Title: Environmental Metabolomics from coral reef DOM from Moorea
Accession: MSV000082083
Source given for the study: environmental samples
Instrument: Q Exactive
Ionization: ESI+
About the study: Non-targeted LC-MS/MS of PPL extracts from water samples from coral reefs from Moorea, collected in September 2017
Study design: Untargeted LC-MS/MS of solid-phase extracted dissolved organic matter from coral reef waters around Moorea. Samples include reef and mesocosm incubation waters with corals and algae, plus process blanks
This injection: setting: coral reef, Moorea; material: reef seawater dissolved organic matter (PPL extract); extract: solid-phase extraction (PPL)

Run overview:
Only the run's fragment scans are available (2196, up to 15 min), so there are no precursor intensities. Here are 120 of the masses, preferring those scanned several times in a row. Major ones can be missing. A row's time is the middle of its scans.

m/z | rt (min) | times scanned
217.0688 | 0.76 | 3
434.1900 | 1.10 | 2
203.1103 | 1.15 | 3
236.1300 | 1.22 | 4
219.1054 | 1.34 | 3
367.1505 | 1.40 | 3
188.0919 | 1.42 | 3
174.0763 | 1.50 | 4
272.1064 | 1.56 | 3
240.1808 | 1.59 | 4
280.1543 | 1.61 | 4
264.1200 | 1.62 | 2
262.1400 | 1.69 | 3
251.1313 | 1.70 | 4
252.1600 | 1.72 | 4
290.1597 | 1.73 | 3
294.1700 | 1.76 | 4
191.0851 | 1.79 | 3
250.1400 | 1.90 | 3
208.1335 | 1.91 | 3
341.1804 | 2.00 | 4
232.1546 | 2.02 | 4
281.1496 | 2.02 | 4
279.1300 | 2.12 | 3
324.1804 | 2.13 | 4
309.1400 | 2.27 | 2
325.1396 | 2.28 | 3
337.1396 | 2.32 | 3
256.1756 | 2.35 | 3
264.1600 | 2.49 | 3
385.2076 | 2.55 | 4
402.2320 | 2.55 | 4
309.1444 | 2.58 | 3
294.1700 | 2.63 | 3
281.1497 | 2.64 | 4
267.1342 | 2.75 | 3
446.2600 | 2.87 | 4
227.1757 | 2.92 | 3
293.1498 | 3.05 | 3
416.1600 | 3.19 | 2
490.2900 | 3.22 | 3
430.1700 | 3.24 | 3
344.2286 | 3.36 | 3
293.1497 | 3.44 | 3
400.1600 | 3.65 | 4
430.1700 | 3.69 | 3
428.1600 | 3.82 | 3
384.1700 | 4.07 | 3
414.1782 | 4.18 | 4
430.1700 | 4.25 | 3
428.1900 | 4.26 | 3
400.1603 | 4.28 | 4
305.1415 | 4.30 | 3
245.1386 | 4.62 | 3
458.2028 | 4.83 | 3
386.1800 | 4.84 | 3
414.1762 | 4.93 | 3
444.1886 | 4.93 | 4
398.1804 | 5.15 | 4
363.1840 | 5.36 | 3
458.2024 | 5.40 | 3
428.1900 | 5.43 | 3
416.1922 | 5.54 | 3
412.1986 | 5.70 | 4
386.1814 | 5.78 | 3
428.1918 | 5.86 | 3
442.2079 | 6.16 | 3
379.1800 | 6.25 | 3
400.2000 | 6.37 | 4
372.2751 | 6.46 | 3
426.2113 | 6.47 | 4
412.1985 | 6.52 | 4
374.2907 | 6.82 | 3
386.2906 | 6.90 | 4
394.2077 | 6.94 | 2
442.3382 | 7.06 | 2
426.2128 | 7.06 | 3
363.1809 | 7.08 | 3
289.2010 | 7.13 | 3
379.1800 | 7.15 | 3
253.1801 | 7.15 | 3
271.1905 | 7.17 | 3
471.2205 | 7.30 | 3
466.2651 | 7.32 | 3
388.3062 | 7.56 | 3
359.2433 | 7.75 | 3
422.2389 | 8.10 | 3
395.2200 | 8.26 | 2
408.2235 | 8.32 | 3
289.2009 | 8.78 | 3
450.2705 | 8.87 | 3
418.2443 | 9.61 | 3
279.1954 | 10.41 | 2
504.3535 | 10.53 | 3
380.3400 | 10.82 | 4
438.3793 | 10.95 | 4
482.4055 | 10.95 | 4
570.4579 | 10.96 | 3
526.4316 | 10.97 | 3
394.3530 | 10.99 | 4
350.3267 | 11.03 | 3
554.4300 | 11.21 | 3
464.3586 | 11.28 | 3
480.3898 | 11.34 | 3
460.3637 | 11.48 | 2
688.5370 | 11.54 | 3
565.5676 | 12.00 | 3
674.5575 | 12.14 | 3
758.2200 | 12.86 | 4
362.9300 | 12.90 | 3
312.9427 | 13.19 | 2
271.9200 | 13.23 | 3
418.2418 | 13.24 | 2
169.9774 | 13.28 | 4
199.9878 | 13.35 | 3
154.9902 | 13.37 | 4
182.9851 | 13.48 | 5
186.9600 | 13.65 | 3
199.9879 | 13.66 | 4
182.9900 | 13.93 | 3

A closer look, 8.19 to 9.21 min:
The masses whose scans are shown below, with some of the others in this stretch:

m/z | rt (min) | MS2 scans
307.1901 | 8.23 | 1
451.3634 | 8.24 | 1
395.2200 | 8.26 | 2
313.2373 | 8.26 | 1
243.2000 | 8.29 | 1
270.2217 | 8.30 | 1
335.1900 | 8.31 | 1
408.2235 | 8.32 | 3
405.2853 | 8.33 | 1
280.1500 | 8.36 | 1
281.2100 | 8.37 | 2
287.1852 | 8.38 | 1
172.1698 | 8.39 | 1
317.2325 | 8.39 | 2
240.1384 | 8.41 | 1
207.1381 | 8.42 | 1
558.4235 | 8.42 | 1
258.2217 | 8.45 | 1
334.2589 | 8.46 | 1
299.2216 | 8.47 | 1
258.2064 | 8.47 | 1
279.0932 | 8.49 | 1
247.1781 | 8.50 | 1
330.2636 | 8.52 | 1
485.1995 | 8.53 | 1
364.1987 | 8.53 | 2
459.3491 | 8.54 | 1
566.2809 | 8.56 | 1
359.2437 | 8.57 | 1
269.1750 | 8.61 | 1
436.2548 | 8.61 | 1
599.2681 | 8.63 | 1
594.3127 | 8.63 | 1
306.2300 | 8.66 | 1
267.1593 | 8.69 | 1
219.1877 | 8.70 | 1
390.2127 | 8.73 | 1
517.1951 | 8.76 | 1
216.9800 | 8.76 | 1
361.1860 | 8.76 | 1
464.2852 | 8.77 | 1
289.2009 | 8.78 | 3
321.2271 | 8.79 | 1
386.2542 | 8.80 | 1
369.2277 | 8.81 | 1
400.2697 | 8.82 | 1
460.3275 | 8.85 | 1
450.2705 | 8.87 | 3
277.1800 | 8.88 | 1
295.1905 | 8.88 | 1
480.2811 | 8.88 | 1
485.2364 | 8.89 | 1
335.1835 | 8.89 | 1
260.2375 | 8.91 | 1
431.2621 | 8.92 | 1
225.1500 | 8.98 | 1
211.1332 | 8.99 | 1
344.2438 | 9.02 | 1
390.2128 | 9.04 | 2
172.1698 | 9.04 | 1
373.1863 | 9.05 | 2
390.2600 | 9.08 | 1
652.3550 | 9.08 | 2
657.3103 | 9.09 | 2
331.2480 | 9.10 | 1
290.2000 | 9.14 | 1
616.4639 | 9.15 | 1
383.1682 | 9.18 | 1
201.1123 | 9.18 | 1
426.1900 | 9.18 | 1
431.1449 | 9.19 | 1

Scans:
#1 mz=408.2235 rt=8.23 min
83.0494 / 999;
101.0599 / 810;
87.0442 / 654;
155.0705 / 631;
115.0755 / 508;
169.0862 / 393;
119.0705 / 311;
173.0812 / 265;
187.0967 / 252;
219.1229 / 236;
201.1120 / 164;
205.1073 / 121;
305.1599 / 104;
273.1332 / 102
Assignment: Likely formula C18H30O9 ([M+NH4]+, ion C18H34NO9+).
Annotated peaks: 305.1599: C14H25O7+; 273.1332: C13H21O6+; 219.1229: C10H19O5+; 205.1073: C9H17O5+; 201.1120: C10H17O4+; 187.0967: C9H15O4+; 173.0812: C8H13O4+; 169.0862: C9H13O3+; 155.0705: C8H11O3+; 119.0705: C5H11O3+; 115.0755: C6H11O2+; 101.0599: C5H9O2+; 87.0442: C4H7O2+; 83.0494: C5H7O+

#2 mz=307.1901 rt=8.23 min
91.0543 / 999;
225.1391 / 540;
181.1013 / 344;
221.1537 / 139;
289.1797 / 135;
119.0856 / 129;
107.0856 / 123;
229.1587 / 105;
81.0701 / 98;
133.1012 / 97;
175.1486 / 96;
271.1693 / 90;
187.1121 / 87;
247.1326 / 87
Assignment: Composition C18H27O4+; not identified further. A better scan would help confirm this.
Annotated peaks: 289.1797: C18H25O3+ (loss of H2O); 271.1693: C18H23O2+ (loss of 2 H2O); 247.1326: C15H19O3+ (loss of C3H8O); 229.1587: C16H21O+ (loss of C2H6O3); 221.1537: C14H21O2+ (loss of C4H6O2); 187.1121: C13H15O+; 175.1486: C13H19+; 133.1012: C10H13+; 119.0856: C9H11+; 107.0856: C8H11+; 91.0543: C7H7+; 81.0701: C6H9+

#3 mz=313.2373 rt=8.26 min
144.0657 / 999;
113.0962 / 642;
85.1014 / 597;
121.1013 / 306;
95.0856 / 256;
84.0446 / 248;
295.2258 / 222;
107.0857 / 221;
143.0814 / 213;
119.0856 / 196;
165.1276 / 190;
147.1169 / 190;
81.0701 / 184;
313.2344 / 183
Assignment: Best ion formula, uncertain: C18H33O4+.
Annotated peaks: 313.2344: precursor; 165.1276: C11H17O+; 147.1169: C11H15+; 121.1013: C9H13+; 119.0856: C9H11+; 113.0962: C7H13O+; 107.0857: C8H11+; 95.0856: C7H11+; 85.1014: C6H13+; 81.0701: C6H9+

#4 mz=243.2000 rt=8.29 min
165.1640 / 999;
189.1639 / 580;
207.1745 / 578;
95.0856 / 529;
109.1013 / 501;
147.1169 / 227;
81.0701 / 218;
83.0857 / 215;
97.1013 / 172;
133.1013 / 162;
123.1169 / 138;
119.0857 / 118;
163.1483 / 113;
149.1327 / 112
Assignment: No formula scored well. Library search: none.

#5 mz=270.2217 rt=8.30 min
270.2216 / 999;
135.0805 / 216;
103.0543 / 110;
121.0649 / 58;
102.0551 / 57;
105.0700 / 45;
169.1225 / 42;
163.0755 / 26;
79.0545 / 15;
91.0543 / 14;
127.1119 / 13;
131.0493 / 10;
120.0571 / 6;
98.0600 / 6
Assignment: By mass alone: 105.0700 C8H9+, 103.0543 C8H7+, 91.0543 C7H7+, 79.0545 C6H7+. No formula scored well. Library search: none.

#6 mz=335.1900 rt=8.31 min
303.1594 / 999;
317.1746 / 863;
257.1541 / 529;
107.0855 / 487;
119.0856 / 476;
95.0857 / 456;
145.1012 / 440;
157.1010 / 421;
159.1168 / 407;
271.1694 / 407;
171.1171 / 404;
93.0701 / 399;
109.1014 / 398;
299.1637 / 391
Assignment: Probably not a sample metabolite as such: calcium adduct ion, CaC18H31O3+.

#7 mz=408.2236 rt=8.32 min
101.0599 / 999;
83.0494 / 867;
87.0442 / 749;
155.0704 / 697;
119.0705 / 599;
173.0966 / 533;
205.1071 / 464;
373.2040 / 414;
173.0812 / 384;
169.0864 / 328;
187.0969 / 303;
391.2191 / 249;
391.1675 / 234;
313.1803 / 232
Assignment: Likely formula C18H30O9 ([M+NH4]+, ion C18H34NO9+).
Annotated peaks: 205.1071: C9H17O5+; 187.0969: C9H15O4+; 173.0966: C12H13O+; 173.0812: C8H13O4+; 169.0864: C9H13O3+; 155.0704: C8H11O3+; 119.0705: C5H11O3+; 101.0599: C5H9O2+; 87.0442: C4H7O2+; 83.0494: C5H7O+

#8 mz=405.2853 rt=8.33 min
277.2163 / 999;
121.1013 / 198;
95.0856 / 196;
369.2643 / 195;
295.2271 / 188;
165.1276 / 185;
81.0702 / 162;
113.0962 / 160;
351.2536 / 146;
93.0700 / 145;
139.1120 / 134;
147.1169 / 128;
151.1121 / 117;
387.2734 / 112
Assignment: Tentatively the lipid MG 18:1;O3 (C21H40O7, [M+H]+).
Annotated peaks: 387.2734: C21H39O6+ (loss of H2O); 369.2643: C21H37O5+ (loss of 2 H2O); 351.2536: C21H35O4+ (loss of 3 H2O); 295.2271: C18H31O3+; 277.2163: C18H29O2+; 165.1276: C11H17O+; 151.1121: C10H15O+; 147.1169: C11H15+; 139.1120: C9H15O+; 121.1013: C9H13+; 113.0962: C7H13O+; 95.0856: C7H11+; 93.0700: C7H9+; 81.0702: C6H9+

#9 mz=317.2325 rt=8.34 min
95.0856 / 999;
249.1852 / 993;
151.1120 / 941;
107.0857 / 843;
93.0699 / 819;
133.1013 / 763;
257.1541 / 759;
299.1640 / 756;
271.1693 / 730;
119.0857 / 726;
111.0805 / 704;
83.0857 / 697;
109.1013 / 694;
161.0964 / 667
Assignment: Composition C17H33O5+; not identified further.
Annotated peaks: 249.1852: C16H25O2+; 161.0964: C11H13O+; 151.1120: C10H15O+; 133.1013: C10H13+; 119.0857: C9H11+; 111.0805: C7H11O+; 109.1013: C8H13+; 107.0857: C8H11+; 95.0856: C7H11+; 93.0699: C7H9+; 83.0857: C6H11+

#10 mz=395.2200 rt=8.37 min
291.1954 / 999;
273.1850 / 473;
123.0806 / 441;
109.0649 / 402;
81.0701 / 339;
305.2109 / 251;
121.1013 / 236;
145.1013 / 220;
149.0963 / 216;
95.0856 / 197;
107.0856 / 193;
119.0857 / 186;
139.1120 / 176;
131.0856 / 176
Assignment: By mass alone: 149.0963 C10H13O+, 145.1013 C11H13+, 139.1120 C9H15O+, 131.0856 C10H11+, 123.0806 C8H11O+, 121.1013 C9H13+, 119.0857 C9H11+, 109.0649 C7H9O+, 107.0856 C8H11+, 95.0856 C7H11+, 81.0701 C6H9+. Tentative formulas, best first: C23H32NaO4+ 0.09. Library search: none.

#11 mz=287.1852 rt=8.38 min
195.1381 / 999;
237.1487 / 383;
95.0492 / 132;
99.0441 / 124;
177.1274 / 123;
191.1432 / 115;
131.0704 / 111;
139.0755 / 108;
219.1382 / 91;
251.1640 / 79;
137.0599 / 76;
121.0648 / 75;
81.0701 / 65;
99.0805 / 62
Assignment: Best ion formula, uncertain: C15H27O5+.
Annotated peaks: 251.1640: C15H23O3+ (loss of 2 H2O); 237.1487: C14H21O3+; 219.1382: C14H19O2+; 195.1381: C12H19O2+ (loss of C3H8O3); 191.1432: C13H19O+; 177.1274: C12H17O+; 139.0755: C8H11O2+; 137.0599: C8H9O2+; 131.0704: C6H11O3+; 121.0648: C8H9O+; 99.0805: C6H11O+; 99.0441: C5H7O2+; 95.0492: C6H7O+; 81.0701: C6H9+

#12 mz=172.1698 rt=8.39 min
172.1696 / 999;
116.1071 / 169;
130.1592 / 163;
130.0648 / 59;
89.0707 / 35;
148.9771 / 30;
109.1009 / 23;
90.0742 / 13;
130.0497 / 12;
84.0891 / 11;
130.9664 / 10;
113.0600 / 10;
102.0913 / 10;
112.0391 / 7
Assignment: Likely formula C10H21NO ([M+H]+, ion C10H22NO+). A better scan would help confirm this.
Annotated peaks: 172.1696: precursor; 130.1592: C8H20N+ (loss of C2H2O); 116.1071: C6H14NO+ (loss of C4H8); 109.1009: C8H13+; 102.0913: C5H12NO+ (loss of C5H10)
Candidates for C10H21NO [M+H]+, with the chance of each: N,N-Dibutylacetamide, CCCCN(CCCC)C(C)=O 0.16; other 0.84

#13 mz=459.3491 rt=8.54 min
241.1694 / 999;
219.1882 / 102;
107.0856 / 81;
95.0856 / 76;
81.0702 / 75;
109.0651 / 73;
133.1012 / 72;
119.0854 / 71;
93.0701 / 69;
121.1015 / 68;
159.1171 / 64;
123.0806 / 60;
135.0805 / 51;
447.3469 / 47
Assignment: By mass alone: 159.1171 C12H15+, 135.0805 C9H11O+, 133.1012 C10H13+, 123.0806 C8H11O+, 121.1015 C9H13+, 119.0854 C9H11+, 109.0651 C7H9O+, 107.0856 C8H11+, 95.0856 C7H11+, 93.0701 C7H9+, 81.0702 C6H9+. No formula scored well. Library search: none.

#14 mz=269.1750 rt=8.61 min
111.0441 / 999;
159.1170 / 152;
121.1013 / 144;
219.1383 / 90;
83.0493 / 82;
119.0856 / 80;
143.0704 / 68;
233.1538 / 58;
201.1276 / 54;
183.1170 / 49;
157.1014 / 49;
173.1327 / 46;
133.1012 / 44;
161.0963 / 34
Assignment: Likely formula C15H24O4 ([M+H]+, ion C15H25O4+).
Annotated peaks: 233.1538: C15H21O2+ (loss of 2 H2O); 219.1383: C14H19O2+; 201.1276: C14H17O+; 183.1170: C14H15+; 173.1327: C13H17+; 159.1170: C12H15+; 157.1014: C12H13+; 143.0704: C7H11O3+; 133.1012: C10H13+; 121.1013: C9H13+; 119.0856: C9H11+; 111.0441: C6H7O2+; 83.0493: C5H7O+

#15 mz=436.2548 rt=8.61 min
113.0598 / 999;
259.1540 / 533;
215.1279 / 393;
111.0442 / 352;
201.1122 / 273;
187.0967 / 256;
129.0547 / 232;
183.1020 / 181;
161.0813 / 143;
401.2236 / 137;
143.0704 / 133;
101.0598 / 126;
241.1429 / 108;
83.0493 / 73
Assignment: Likely formula C20H34O9 ([M+NH4]+, ion C20H38NO9+).
Annotated peaks: 259.1540: C13H23O5+; 241.1429: C13H21O4+; 215.1279: C11H19O4+; 201.1122: C10H17O4+; 187.0967: C9H15O4+; 183.1020: C10H15O3+; 161.0813: C7H13O4+; 143.0704: C7H11O3+; 129.0547: C6H9O3+; 113.0598: C6H9O2+; 111.0442: C6H7O2+; 101.0598: C5H9O2+; 83.0493: C5H7O+

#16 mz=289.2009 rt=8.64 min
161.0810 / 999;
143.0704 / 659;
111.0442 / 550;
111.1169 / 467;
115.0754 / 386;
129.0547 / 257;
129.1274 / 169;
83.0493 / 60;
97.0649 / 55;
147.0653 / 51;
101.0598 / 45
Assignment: Likely formula C15H28O5 ([M+H]+, ion C15H29O5+).
Annotated peaks: 161.0810: C7H13O4+; 147.0653: C6H11O4+; 143.0704: C7H11O3+; 129.1274: C8H17O+; 129.0547: C6H9O3+; 115.0754: C6H11O2+; 111.1169: C8H15+; 111.0442: C6H7O2+; 101.0598: C5H9O2+; 97.0649: C6H9O+; 83.0493: C5H7O+
Candidates for C15H28O5 [M+H]+, with the chance of each: O=C(O)CCCCCC(=O)OCCCCCCCCO (in silico) 0.09; COC(=O)CCCCC(=O)OCCCCCCCCO (in silico) 0.06; other 0.85

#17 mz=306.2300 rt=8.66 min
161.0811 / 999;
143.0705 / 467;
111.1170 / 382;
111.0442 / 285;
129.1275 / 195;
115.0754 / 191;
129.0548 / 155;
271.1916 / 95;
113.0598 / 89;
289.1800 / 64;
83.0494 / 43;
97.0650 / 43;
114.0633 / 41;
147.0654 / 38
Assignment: By mass alone: 129.1275 C8H17O+, 111.1170 C8H15+. No formula scored well. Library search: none.

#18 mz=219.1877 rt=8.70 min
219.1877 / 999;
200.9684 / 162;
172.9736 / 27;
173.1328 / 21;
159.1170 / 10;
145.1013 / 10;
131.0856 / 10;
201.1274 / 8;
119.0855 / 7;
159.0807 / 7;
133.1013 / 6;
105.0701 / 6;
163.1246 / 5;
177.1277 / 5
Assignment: By mass alone: 173.1328 C13H17+, 159.1170 C12H15+, 145.1013 C11H13+, 131.0856 C10H11+. No formula scored well. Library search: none.

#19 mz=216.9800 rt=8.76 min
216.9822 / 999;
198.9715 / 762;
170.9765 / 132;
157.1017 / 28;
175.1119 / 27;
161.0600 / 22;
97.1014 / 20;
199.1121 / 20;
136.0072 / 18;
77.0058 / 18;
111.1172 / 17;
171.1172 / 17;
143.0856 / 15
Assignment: Likely formula C9H6Cl2O2 ([M+H]+, ion C9H7Cl2O2+).
Annotated peaks: 216.9822: precursor; 198.9715: C9H5Cl2O+ (loss of H2O); 170.9765: C8H5Cl2+ (loss of CH2O2)

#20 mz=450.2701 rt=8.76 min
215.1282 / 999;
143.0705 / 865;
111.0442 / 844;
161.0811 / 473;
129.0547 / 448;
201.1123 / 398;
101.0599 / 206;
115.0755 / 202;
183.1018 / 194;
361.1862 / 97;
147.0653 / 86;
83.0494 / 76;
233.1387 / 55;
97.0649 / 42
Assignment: Likely formula C21H36O9 ([M+NH4]+, ion C21H40NO9+).
Annotated peaks: 361.1862: C17H29O8+ (loss of C4H11NO); 233.1387: C11H21O5+; 215.1282: C11H19O4+; 201.1123: C10H17O4+; 183.1018: C10H15O3+; 161.0811: C7H13O4+; 147.0653: C6H11O4+; 143.0705: C7H11O3+; 129.0547: C6H9O3+; 115.0755: C6H11O2+; 111.0442: C6H7O2+; 101.0599: C5H9O2+; 97.0649: C6H9O+; 83.0494: C5H7O+

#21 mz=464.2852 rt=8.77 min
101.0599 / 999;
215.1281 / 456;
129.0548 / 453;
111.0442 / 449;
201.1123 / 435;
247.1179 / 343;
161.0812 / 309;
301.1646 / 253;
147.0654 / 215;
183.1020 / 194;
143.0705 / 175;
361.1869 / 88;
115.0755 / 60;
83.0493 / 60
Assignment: Likely formula C22H38O9 ([M+NH4]+, ion C22H42NO9+). A better scan would help confirm this.
Annotated peaks: 361.1869: C17H29O8+; 301.1646: C15H25O6+; 247.1179: C11H19O6+; 215.1281: C11H19O4+; 201.1123: C10H17O4+; 183.1020: C10H15O3+; 161.0812: C7H13O4+; 147.0654: C6H11O4+; 143.0705: C7H11O3+; 129.0548: C6H9O3+; 115.0755: C6H11O2+; 111.0442: C6H7O2+; 101.0599: C5H9O2+; 83.0493: C5H7O+

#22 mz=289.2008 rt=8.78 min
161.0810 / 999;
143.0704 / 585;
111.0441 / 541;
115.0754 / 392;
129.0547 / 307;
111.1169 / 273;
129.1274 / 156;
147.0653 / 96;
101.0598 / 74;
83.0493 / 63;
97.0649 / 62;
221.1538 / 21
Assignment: Likely formula C15H28O5 ([M+H]+, ion C15H29O5+).
Annotated peaks: 161.0810: C7H13O4+; 147.0653: C6H11O4+; 143.0704: C7H11O3+; 129.1274: C8H17O+; 129.0547: C6H9O3+; 115.0754: C6H11O2+; 111.1169: C8H15+; 111.0441: C6H7O2+; 101.0598: C5H9O2+; 97.0649: C6H9O+; 83.0493: C5H7O+
Candidates for C15H28O5 [M+H]+, with the chance of each: O=C(O)CCCCCC(=O)OCCCCCCCCO (in silico) 0.09; COC(=O)CCCCC(=O)OCCCCCCCCO (in silico) 0.06; other 0.85

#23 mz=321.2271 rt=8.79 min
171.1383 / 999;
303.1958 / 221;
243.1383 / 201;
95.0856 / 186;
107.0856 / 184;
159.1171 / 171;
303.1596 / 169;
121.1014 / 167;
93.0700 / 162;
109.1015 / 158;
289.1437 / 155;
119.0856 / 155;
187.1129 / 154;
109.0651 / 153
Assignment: Best ion formula, uncertain: C16H33O6+. A better scan would help confirm this.
Annotated peaks: 171.1383: C10H19O2+; 159.1171: C12H15+; 121.1014: C9H13+; 119.0856: C9H11+; 109.1015: C8H13+; 109.0651: C7H9O+; 107.0856: C8H11+; 95.0856: C7H11+; 93.0700: C7H9+
Candidates for C16H32O6 [M+H]+, with the chance of each: 2-[2-[2-(2-hydroxyethoxy)ethoxy]ethoxy]ethyl octanoate, CCCCCCCC(=O)OCCOCCOCCOCCO 0.12; CCCCC(CC)C(=O)OCCOCCOCCOCCO 0.06; other 0.82

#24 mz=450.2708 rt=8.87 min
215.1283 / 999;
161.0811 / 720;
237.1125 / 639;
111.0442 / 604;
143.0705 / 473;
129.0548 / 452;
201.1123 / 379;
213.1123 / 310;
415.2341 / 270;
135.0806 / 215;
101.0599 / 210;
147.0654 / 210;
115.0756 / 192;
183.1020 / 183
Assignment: Likely formula C21H36O9 ([M+NH4]+, ion C21H40NO9+).
Annotated peaks: 415.2341: C21H35O8+ (loss of H2O + NH3); 237.1125: C13H17O4+; 215.1283: C11H19O4+; 213.1123: C11H17O4+; 201.1123: C10H17O4+; 183.1020: C10H15O3+; 161.0811: C7H13O4+; 147.0654: C6H11O4+; 143.0705: C7H11O3+; 135.0806: C9H11O+; 129.0548: C6H9O3+; 115.0756: C6H11O2+; 111.0442: C6H7O2+; 101.0599: C5H9O2+

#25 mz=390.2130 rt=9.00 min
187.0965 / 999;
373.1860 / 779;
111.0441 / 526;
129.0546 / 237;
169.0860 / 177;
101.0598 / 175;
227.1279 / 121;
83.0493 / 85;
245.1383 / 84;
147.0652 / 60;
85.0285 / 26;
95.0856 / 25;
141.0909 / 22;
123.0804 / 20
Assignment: Composition C18H32NO8+; not identified further.
Annotated peaks: 373.1860: C18H29O8+ (loss of NH3); 245.1383: C12H21O5+; 227.1279: C12H19O4+; 187.0965: C9H15O4+; 169.0860: C9H13O3+; 147.0652: C6H11O4+; 129.0546: C6H9O3+; 111.0441: C6H7O2+; 101.0598: C5H9O2+; 83.0493: C5H7O+

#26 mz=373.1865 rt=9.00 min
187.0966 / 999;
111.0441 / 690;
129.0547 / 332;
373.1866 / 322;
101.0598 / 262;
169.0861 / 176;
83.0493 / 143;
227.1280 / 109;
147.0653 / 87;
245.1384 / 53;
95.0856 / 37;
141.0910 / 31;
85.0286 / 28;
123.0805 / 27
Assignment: Composition C18H29O8+; not identified further.
Annotated peaks: 373.1866: precursor; 245.1384: C12H21O5+; 227.1280: C12H19O4+; 187.0966: C9H15O4+; 169.0861: C9H13O3+; 147.0653: C6H11O4+; 129.0547: C6H9O3+; 111.0441: C6H7O2+; 101.0598: C5H9O2+; 83.0493: C5H7O+

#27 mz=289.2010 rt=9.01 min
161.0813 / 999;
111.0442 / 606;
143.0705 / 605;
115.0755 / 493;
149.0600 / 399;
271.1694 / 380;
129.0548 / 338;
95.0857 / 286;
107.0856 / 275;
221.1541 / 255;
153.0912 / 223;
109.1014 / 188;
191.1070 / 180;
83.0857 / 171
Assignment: Likely formula C15H28O5 ([M+H]+, ion C15H29O5+).
Annotated peaks: 221.1541: C14H21O2+; 191.1070: C12H15O2+; 161.0813: C7H13O4+; 153.0912: C9H13O2+; 149.0600: C9H9O2+; 143.0705: C7H11O3+; 129.0548: C6H9O3+; 115.0755: C6H11O2+; 111.0442: C6H7O2+; 109.1014: C8H13+; 107.0856: C8H11+; 95.0857: C7H11+; 83.0857: C6H11+

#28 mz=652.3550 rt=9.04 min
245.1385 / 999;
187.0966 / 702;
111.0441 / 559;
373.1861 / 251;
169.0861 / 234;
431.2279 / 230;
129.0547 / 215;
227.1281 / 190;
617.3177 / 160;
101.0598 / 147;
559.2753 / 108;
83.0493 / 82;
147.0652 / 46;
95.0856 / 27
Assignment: Likely formula C30H50O14 ([M+NH4]+, ion C30H54NO14+). Likely class: Carboxylic acids and derivatives.
Annotated peaks: 617.3177: C30H49O13+ (loss of H2O + NH3); 559.2753: C27H43O12+; 431.2279: C21H35O9+; 373.1861: C18H29O8+; 245.1385: C12H21O5+; 227.1281: C12H19O4+; 187.0966: C9H15O4+; 169.0861: C9H13O3+; 147.0652: C6H11O4+; 129.0547: C6H9O3+; 111.0441: C6H7O2+; 101.0598: C5H9O2+; 83.0493: C5H7O+

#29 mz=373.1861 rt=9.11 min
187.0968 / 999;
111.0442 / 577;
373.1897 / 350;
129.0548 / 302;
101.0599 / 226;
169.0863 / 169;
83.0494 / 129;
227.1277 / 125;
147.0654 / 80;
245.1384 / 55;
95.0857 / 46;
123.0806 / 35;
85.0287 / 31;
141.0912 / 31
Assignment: Composition C18H29O8+; not identified further.
Annotated peaks: 373.1897: precursor; 245.1384: C12H21O5+; 227.1277: C12H19O4+; 187.0968: C9H15O4+; 169.0863: C9H13O3+; 147.0654: C6H11O4+; 129.0548: C6H9O3+; 111.0442: C6H7O2+; 101.0599: C5H9O2+; 95.0857: C7H11+; 83.0494: C5H7O+

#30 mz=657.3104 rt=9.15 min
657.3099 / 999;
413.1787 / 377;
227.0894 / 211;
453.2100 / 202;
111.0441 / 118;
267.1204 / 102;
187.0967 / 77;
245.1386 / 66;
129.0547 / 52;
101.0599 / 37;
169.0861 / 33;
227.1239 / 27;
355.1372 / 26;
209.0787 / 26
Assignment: Comes out with scan 28, and together they fit one molecule, C30H50O14, as [M+NH4]+ there and [M+Na]+ here. The ion is then C30H50NaO14+.
Annotated peaks: 657.3099: precursor; 453.2100: C21H34NaO9+; 413.1787: C18H30NaO9+; 355.1372: C15H24NaO8+; 267.1204: C12H20NaO5+; 245.1386: C12H21O5+; 227.0894: C9H16NaO5+; 209.0787: C9H14NaO4+; 187.0967: C9H15O4+; 169.0861: C9H13O3+; 129.0547: C6H9O3+; 111.0441: C6H7O2+; 101.0599: C5H9O2+

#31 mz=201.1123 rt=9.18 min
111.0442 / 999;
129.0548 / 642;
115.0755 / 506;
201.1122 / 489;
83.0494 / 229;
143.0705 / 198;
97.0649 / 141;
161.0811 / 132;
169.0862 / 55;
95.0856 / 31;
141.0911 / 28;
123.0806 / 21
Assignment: Composition C10H17O4+; not identified further.
Annotated peaks: 201.1122: precursor; 169.0862: C9H13O3+ (loss of CH4O); 161.0811: C7H13O4+ (loss of C3H4); 143.0705: C7H11O3+ (loss of C3H6O); 129.0548: C6H9O3+ (loss of C4H8O); 115.0755: C6H11O2+ (loss of C4H6O2); 111.0442: C6H7O2+ (loss of C4H10O2); 97.0649: C6H9O+; 83.0494: C5H7O+

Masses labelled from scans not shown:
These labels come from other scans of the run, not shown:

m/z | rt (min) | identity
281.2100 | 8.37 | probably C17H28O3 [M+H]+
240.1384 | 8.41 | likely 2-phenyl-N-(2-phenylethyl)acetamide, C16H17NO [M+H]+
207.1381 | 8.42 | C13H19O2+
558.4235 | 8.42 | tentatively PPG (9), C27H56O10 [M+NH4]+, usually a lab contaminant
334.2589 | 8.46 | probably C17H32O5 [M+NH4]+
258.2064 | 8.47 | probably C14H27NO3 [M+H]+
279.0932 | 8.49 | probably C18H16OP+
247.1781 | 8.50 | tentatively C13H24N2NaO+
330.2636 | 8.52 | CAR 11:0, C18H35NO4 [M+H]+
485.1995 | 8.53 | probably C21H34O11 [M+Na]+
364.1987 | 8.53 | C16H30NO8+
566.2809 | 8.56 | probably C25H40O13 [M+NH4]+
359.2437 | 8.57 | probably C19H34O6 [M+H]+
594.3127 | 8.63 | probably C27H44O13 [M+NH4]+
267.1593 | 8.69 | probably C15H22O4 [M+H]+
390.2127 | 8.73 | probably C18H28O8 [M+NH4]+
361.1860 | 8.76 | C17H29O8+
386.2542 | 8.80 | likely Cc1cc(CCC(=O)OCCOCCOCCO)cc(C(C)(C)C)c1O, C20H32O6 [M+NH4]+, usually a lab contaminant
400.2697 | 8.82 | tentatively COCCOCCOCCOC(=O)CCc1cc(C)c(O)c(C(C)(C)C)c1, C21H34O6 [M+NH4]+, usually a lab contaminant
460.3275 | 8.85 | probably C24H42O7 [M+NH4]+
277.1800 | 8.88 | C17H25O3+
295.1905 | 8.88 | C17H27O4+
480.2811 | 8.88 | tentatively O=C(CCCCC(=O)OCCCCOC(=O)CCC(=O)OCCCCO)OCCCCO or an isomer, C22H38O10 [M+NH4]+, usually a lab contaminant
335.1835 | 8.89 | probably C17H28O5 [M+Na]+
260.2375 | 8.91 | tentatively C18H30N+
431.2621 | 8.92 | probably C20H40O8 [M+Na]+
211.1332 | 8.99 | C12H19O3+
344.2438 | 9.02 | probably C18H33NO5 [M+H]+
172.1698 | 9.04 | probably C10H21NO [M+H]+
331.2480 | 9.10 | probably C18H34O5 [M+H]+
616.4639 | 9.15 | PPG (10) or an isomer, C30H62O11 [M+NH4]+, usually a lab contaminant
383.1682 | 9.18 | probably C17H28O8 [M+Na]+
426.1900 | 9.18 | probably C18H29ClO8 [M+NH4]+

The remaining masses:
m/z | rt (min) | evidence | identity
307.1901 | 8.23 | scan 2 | probably C18H27O4+
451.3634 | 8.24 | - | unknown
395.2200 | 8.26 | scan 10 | unknown
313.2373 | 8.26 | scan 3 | tentatively C18H33O4+
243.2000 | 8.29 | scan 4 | unknown
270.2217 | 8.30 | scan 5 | unknown
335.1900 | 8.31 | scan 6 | probably a calcium adduct ion
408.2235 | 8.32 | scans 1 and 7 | probably C18H30O9 [M+NH4]+
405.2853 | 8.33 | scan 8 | tentatively MG 18:1;O3, C21H40O7 [M+H]+
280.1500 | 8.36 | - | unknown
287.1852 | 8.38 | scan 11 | tentatively C15H27O5+
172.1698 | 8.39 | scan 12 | probably C10H21NO [M+H]+
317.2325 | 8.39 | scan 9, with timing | probably [M+H]+ of the molecule that gives 334.2589 (C17H32O5)
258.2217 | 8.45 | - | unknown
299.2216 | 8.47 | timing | probably [M+H-H2O]+ of the molecule that gives 334.2589 (C17H32O5)
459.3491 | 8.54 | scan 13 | unknown
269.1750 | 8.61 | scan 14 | probably C15H24O4 [M+H]+
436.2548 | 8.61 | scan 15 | probably C20H34O9 [M+NH4]+
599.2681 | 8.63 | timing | probably [M+Na]+ of the molecule that gives 594.3127 (C27H44O13)
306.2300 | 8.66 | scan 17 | unknown
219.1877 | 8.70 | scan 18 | unknown
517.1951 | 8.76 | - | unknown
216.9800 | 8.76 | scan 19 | probably C9H6Cl2O2 [M+H]+
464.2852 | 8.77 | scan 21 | probably C22H38O9 [M+NH4]+
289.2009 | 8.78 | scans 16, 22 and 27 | probably C15H28O5 [M+H]+
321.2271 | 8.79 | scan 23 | tentatively C16H33O6+
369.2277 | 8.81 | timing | probably [M+H]+ of the molecule that gives 386.2542 (likely Cc1cc(CCC(=O)OCCOCCOCCO)cc(C(C)(C)C)c1O), usually a lab contaminant
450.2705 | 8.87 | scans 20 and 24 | probably C21H36O9 [M+NH4]+
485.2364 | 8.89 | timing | probably [M+Na]+ of the molecule that gives 480.2811 (tentatively O=C(CCCCC(=O)OCCCCOC(=O)CCC(=O)OCCCCO)OCCCCO or an isomer), usually a lab contaminant
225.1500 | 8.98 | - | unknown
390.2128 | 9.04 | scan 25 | C18H32NO8+
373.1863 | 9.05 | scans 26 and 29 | C18H29O8+
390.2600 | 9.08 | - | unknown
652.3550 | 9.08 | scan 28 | probably C30H50O14 [M+NH4]+
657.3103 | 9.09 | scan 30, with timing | probably [M+Na]+ of the molecule that gives 652.3550 (C30H50O14)
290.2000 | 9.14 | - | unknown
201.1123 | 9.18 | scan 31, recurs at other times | C10H17O4+ (perhaps background, or a peak's tail)
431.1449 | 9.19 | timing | probably [M+Na]+ of the molecule that gives 426.1900 (C18H29ClO8)

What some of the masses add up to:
- At 8.46 min, 3 masses probably come from one molecule, C17H32O5: 334.2589 [M+NH4]+, 317.2325 [M+H]+ and 299.2216 [M+H-H2O]+.
- At 8.63 min, 2 masses probably come from one molecule, C27H44O13: 594.3127 [M+NH4]+ and 599.2681 [M+Na]+.
- At 8.80 min, 2 masses probably come from one molecule, likely Cc1cc(CCC(=O)OCCOCCOCCO)cc(C(C)(C)C)c1O (C20H32O6), usually a lab contaminant: 386.2542 [M+NH4]+ and 369.2277 [M+H]+.
- At 8.88 min, 2 masses probably come from one molecule, tentatively O=C(CCCCC(=O)OCCCCOC(=O)CCC(=O)OCCCCO)OCCCCO or an isomer (C22H38O10), usually a lab contaminant: 480.2811 [M+NH4]+ and 485.2364 [M+Na]+.
- At 9.08 min, 2 masses probably come from one molecule, C30H50O14: 652.3550 [M+NH4]+ and 657.3103 [M+Na]+.
- At 9.18 min, 2 masses probably come from one molecule, C18H29ClO8: 426.1900 [M+NH4]+ and 431.1449 [M+Na]+.